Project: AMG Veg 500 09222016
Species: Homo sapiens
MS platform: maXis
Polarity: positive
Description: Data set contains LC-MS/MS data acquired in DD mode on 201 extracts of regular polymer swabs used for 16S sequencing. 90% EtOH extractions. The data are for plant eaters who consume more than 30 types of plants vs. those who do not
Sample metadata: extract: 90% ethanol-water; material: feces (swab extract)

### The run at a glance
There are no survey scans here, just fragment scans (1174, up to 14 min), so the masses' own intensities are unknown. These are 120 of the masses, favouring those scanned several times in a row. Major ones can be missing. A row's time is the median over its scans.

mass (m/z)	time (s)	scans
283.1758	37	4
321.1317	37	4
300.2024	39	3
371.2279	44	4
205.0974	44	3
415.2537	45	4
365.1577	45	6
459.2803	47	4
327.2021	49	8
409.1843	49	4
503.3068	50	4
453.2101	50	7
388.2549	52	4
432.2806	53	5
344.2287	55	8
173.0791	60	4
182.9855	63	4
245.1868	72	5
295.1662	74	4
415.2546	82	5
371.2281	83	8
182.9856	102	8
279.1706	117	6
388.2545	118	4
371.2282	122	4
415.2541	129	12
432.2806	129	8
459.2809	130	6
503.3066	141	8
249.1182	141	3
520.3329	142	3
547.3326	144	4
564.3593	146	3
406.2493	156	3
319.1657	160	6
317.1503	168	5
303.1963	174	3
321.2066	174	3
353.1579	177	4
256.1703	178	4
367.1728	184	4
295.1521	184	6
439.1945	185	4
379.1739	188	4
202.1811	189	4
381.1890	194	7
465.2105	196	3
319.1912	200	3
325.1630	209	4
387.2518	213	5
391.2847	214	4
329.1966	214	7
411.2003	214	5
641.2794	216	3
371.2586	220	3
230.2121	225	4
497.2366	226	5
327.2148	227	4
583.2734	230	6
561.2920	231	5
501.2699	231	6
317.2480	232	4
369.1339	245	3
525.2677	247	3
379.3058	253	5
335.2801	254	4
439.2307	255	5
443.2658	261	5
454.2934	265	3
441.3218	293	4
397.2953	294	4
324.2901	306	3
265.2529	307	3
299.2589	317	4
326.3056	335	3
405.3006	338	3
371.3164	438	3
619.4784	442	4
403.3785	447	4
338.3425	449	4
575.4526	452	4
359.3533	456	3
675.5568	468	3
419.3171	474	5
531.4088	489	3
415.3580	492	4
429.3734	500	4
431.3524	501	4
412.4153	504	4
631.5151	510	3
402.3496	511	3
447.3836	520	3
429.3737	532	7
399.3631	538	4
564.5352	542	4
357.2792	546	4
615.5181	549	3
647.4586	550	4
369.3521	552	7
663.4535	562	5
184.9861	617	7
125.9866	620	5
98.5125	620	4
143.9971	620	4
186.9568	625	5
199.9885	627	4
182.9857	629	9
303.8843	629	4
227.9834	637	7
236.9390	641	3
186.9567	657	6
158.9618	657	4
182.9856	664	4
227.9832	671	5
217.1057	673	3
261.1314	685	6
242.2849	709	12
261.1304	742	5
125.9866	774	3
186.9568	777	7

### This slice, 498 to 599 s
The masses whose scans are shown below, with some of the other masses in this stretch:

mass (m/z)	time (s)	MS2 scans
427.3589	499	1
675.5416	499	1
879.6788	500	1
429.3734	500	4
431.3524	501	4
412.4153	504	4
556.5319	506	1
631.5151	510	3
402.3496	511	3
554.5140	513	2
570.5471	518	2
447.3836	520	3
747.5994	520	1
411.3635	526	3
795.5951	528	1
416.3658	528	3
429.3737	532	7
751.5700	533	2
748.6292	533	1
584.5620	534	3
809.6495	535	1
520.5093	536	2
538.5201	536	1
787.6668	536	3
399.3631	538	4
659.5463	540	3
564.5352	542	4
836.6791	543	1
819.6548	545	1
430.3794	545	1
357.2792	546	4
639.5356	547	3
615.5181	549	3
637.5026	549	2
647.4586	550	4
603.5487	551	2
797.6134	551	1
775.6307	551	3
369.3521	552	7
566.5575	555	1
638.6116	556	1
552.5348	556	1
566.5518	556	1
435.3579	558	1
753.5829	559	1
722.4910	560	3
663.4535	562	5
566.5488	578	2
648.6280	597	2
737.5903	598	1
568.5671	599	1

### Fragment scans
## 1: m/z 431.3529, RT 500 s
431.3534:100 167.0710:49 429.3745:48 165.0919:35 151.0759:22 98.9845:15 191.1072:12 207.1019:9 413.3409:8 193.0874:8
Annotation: Fragments with one fitting formula: 167.0710 C9H11O3+, 165.0919 C10H13O2+, 151.0759 C9H11O2+. No formula scored well. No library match.

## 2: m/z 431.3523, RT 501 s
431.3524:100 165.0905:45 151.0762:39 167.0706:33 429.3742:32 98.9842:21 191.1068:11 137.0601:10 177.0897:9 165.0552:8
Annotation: Fragments with one fitting formula: 137.0601 C8H9O2+. No formula scored well. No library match.

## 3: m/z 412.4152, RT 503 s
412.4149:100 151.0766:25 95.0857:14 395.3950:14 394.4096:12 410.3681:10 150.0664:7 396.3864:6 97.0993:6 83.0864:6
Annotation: Ion formula probably C26H54NO2+.

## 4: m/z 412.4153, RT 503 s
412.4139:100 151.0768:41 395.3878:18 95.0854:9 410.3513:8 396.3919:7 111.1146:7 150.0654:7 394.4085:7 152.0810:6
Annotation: Ion formula probably C26H54NO2+.

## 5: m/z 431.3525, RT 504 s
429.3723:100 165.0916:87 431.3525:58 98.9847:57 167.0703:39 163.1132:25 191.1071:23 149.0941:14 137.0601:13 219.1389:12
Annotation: Fragments with one fitting formula: 165.0916 C10H13O2+, 137.0601 C8H9O2+. No formula scored well. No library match.

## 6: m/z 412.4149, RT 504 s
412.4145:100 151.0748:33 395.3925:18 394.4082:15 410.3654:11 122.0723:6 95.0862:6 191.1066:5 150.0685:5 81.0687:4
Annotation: Ion formula probably C26H54NO2+.

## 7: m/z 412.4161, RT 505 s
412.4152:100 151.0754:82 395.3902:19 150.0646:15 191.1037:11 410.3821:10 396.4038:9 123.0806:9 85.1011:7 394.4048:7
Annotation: Ion formula probably C26H54NO2+. This scan alone may not settle the call.

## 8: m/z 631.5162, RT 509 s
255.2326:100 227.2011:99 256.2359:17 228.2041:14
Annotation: Tentative formulas, best first: C36H71O8+ 0.26. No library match.

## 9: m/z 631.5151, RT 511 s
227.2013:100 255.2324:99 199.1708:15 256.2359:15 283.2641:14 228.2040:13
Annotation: Tentative formulas, best first: C36H71O8+ 0.68. The first would be C36H70O8 as [M+H]+. Under C36H71O8+: assigned product ions: 283.2641 C18H35O2+, 255.2324 C16H31O2+, 227.2013 C14H27O2+. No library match.

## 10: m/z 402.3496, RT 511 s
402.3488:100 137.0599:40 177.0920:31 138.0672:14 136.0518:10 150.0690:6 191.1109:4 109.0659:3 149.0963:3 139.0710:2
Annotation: Fragments with one fitting formula: 149.0963 C10H13O+. Tentative formulas, best first: C23H49NO2P+ 0.12. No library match.

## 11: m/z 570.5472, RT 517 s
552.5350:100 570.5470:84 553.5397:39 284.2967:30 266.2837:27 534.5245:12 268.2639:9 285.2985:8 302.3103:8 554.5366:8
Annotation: Tentatively the lipid Cer 35:0;O3 (C35H71NO4, [M+H]+). Confidence 0.51.
Fragment ions:
- 570.5470 = C35H72NO4+ (precursor)
- 552.5350 = C35H70NO3+ (loss of H2O)
- 534.5245 = C35H68NO2+ (loss of 2 H2O)
- 268.2639 = C17H34NO+
- 266.2837 = C18H36N+

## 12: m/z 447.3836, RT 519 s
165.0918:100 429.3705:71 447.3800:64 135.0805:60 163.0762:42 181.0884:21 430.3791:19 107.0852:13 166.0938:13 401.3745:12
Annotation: Fragments with one fitting formula: 165.0918 C10H13O2+, 135.0805 C9H11O+, 107.0852 C8H11+. No formula scored well. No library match.

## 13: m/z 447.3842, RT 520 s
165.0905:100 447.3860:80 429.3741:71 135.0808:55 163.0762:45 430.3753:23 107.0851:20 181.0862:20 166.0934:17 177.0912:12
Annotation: Likely formula C29H50O3 ([M+H]+, ion C29H51O3+). Confidence 0.84. Class: Prenol lipids.
Fragment ions:
- 429.3741 = C29H49O2+ (loss of H2O)
- 181.0862 = C10H13O3+
- 177.0912 = C11H13O2+
- 165.0905 = C10H13O2+
- 163.0762 = C10H11O2+
- 135.0808 = C9H11O+
- 107.0851 = C8H11+
Ranked candidates for C29H50O3 [M+H]+:
- Tocopherylquinone, CC1=C(C)C(=O)C(CCC(C)(O)CCCC(C)CCCC(C)CCCC(C)C)=C(C)C1=O 50%
- CC1=C(C)C(=O)C2(CCC(C)CCCC(C)CCCC(C)CCCC(C)C)OC2(C)C1=O 6%
- CC1=C(C)C2=C(CCC(C)(CCCC(C)CCCC(C)CCCC(C)C)O2)C(C)(O)C1=O 6%
- Cc1c(O)c(C)c2c(c1CO)OC(C)(CCCC(C)CCCC(C)CCCC(C)C)CC2 5%
- CC1=C(C)C(C)(O)C(=O)C2=C1OC(C)(CCCC(C)CCCC(C)CCCC(C)C)CC2 4%
- other 29%

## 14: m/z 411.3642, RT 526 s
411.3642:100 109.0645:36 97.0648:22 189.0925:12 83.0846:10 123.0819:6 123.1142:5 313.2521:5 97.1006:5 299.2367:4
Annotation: Ion formula probably C29H47O+. This scan alone may not settle the call. Confidence 0.75.
Fragment ions:
- 411.3642 = C29H47O+ (precursor)
- 313.2521 = C22H33O+ (loss of C7H14)
- 299.2367 = C21H31O+ (loss of C8H16)
- 109.0645 = C7H9O+
- 97.1006 = C7H13+
- 97.0648 = C6H9O+
Ranked candidates for C29H46O [M+H]+:
- Stigmasta-4,22-dien-3-one, CCC(C=CC(C)C1CCC2C3CCC4=CC(=O)CCC4(C)C3CCC12C)C(C)C 9%
- C=C(C)C(C)(C)CCC(C)C1CCC2C3CCC4=CC(=O)CCC4(C)C3CCC12C 5%
- CCC(=CCC(C)C)C(C)C1CCC2C3CCC4=CC(=O)CCC4(C)C3CCC12C 5%
- C=C(CCC(C)C1CCC2C3CCC4=CC(=O)CCC4(C)C3CCC12C)C(C)(C)C 4%
- other 77%

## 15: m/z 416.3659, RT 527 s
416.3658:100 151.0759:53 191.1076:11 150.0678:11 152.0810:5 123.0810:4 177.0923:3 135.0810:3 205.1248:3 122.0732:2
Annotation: Fragments with one fitting formula: 151.0759 C9H11O2+, 135.0810 C9H11O+, 123.0810 C8H11O+. No formula scored well. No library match.

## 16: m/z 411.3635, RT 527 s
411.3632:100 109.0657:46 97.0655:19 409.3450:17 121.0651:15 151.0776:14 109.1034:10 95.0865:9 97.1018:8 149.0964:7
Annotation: Ion formula probably C29H47O+. This scan alone may not settle the call. Confidence 0.88.
Fragment ions:
- 411.3632 = C29H47O+ (precursor)
- 149.0964 = C10H13O+
- 121.0651 = C8H9O+
- 109.0657 = C7H9O+
- 97.1018 = C7H13+
- 97.0655 = C6H9O+
- 95.0865 = C7H11+
Ranked candidates for C29H46O [M+H]+:
- Stigmasta-4,22-dien-3-one, CCC(C=CC(C)C1CCC2C3CCC4=CC(=O)CCC4(C)C3CCC12C)C(C)C 11%
- C=C(C)C(C)(C)CCC(C)C1CCC2C3CCC4=CC(=O)CCC4(C)C3CCC12C 9%
- C=C(CCC(C)C1CCC2C3CCC4=CC(=O)CCC4(C)C3CCC12C)C(C)(C)C 8%
- CCC(=CCC(C)C)C(C)C1CCC2C3CCC4=CC(=O)CCC4(C)C3CCC12C 5%
- Stigmasta-4,25-dien-3-one, C=C(C)C(CC)CCC(C)C1CCC2C3CCC4=CC(=O)CCC4(C)C3CCC12C 4%
- other 63%

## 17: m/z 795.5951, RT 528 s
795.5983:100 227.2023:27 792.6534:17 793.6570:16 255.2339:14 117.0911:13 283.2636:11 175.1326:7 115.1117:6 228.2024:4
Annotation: Fragments with one fitting formula: 117.0911 C6H13O2+, 115.1117 C7H15O+. No formula scored well. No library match.

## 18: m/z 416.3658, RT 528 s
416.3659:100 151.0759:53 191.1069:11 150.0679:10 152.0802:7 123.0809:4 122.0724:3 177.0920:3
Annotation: Fragments with one fitting formula: 151.0759 C9H11O2+, 123.0809 C8H11O+. No formula scored well. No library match.

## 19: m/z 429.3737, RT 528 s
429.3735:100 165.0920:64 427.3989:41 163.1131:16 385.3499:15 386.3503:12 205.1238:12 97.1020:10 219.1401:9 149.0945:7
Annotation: The ion is C29H49O2+. This scan alone may not settle the call.

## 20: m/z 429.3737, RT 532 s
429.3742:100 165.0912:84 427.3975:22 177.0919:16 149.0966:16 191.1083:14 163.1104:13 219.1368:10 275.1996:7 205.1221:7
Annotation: Ion formula probably C29H49O2+. This scan alone may not settle the call. Confidence 0.90.
Fragment ions:
- 429.3742 = C29H49O2+ (precursor)
- 205.1221 = C13H17O2+
- 177.0919 = C11H13O2+
- 165.0912 = C10H13O2+
- 149.0966 = C10H13O+

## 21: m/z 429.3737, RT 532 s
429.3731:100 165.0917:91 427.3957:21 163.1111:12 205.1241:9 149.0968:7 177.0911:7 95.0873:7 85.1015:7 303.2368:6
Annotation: Ion formula probably C29H49O2+. This scan alone may not settle the call. Confidence 0.90.
Fragment ions:
- 429.3731 = C29H49O2+ (precursor)
- 177.0911 = C11H13O2+
- 165.0917 = C10H13O2+
- 163.1111 = C11H15O+
- 149.0968 = C10H13O+
- 85.1015 = C6H13+

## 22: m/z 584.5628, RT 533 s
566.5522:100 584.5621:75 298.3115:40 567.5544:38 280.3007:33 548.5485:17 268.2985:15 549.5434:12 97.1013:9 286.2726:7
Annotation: Tentatively the lipid Cer 36:0;O3 (C36H73NO4, [M+H]+). This scan alone may not settle the call. Confidence 0.53.
Fragment ions:
- 584.5621 = C36H74NO4+ (precursor)
- 566.5522 = C36H72NO3+ (loss of H2O)
- 298.3115 = C19H40NO+
- 280.3007 = C19H38N+
- 97.1013 = C7H13+

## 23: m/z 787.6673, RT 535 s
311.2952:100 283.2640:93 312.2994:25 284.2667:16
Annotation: [M+H]+ of C46H90O9; a weak lead is CCCCCCCCCCCCCCCCCC(=O)OCCOCCOCCOCCOCCOCCOC(=O)CCCCCCCCCCCCCCC or something close to it. Confidence 0.57.
Fragment ions:
- 311.2952 = C20H39O2+
- 283.2640 = C18H35O2+

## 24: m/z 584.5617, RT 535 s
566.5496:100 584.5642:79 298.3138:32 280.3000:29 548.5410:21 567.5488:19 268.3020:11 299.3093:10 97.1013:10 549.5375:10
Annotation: Tentatively the lipid Cer 36:0;O3 (C36H73NO4, [M+H]+). This scan alone may not settle the call. Confidence 0.53.
Fragment ions:
- 584.5642 = C36H74NO4+ (precursor)
- 566.5496 = C36H72NO3+ (loss of H2O)
- 548.5410 = C36H70NO2+ (loss of 2 H2O)
- 280.3000 = C19H38N+
- 97.1013 = C7H13+

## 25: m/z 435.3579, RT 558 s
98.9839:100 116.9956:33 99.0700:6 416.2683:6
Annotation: Ion formula probably C24H52O4P+. This scan alone may not settle the call. Confidence 0.70.
Fragment ions:
- 98.9839 = H4O4P+

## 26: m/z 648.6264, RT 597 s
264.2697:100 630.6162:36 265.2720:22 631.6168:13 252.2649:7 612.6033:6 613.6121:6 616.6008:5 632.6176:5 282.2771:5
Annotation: Tentatively the lipid Cer 42:2;O2 (C42H81NO3, [M+H]+). This scan alone may not settle the call. Confidence 0.57.
Fragment ions:
- 264.2697 = C18H34N+

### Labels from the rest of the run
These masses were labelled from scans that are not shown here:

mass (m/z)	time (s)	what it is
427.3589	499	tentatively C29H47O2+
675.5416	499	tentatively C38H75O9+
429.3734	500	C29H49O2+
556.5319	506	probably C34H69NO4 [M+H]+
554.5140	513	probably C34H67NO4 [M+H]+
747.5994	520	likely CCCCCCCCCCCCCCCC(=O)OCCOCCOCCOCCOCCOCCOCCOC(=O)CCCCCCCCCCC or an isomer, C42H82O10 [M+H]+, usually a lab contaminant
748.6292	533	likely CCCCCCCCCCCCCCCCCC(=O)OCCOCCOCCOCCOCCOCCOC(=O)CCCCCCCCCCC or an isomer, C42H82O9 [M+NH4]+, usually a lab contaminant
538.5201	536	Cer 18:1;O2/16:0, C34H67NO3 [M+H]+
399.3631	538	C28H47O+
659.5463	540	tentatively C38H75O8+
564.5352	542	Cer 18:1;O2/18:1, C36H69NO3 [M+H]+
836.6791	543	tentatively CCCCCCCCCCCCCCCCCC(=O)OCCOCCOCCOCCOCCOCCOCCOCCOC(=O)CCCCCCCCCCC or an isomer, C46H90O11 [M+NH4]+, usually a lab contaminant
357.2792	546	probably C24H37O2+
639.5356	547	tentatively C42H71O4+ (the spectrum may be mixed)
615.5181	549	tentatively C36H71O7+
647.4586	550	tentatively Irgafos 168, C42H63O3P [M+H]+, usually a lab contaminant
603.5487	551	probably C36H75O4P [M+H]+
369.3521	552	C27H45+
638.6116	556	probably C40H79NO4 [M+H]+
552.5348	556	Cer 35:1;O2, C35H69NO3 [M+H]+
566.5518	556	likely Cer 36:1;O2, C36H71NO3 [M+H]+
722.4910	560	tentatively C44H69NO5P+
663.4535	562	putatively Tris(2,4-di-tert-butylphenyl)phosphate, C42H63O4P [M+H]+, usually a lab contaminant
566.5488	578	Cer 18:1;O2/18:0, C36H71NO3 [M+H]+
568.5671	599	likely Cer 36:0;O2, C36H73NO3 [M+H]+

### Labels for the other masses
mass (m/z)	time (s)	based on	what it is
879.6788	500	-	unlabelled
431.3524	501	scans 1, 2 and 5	unlabelled
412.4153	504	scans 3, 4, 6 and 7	tentatively C26H54NO2+
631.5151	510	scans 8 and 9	unlabelled
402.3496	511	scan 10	unlabelled
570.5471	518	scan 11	tentatively Cer 35:0;O3, C35H71NO4 [M+H]+
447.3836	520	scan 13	probably C29H50O3 [M+H]+
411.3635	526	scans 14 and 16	tentatively C29H47O+
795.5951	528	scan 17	unlabelled
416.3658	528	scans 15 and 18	unlabelled
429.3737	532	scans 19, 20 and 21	probably C29H49O2+
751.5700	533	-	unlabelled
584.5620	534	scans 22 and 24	tentatively Cer 36:0;O3, C36H73NO4 [M+H]+
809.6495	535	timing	probably [M+Na]+ of the molecule that gives 787.6668 (C46H90O9), usually a lab contaminant
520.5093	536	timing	probably [M+H-H2O]+ of the molecule that gives 538.5201 (Cer 18:1;O2/16:0)
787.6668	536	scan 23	tentatively CCCCCCCCCCCCCCCCCC(=O)OCCOCCOCCOCCOCCOCCOC(=O)CCCCCCCCCCCCCCC or an isomer, C46H90O9 [M+H]+, usually a lab contaminant
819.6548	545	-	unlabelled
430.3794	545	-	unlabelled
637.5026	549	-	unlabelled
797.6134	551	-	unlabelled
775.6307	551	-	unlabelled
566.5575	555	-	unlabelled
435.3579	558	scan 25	tentatively C24H52O4P+
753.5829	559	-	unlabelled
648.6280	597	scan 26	tentatively Cer 42:2;O2, C42H81NO3 [M+H]+
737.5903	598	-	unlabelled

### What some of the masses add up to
- At 536 s, 2 masses probably come from one molecule, Cer 18:1;O2/16:0 (C34H67NO3): 538.5201 [M+H]+ and 520.5093 [M+H-H2O]+.
- At 536 s, 2 masses probably come from one molecule, tentatively CCCCCCCCCCCCCCCCCC(=O)OCCOCCOCCOCCOCCOCCOC(=O)CCCCCCCCCCCCCCC or an isomer (C46H90O9), usually a lab contaminant: 787.6668 [M+H]+ and 809.6495 [M+Na]+.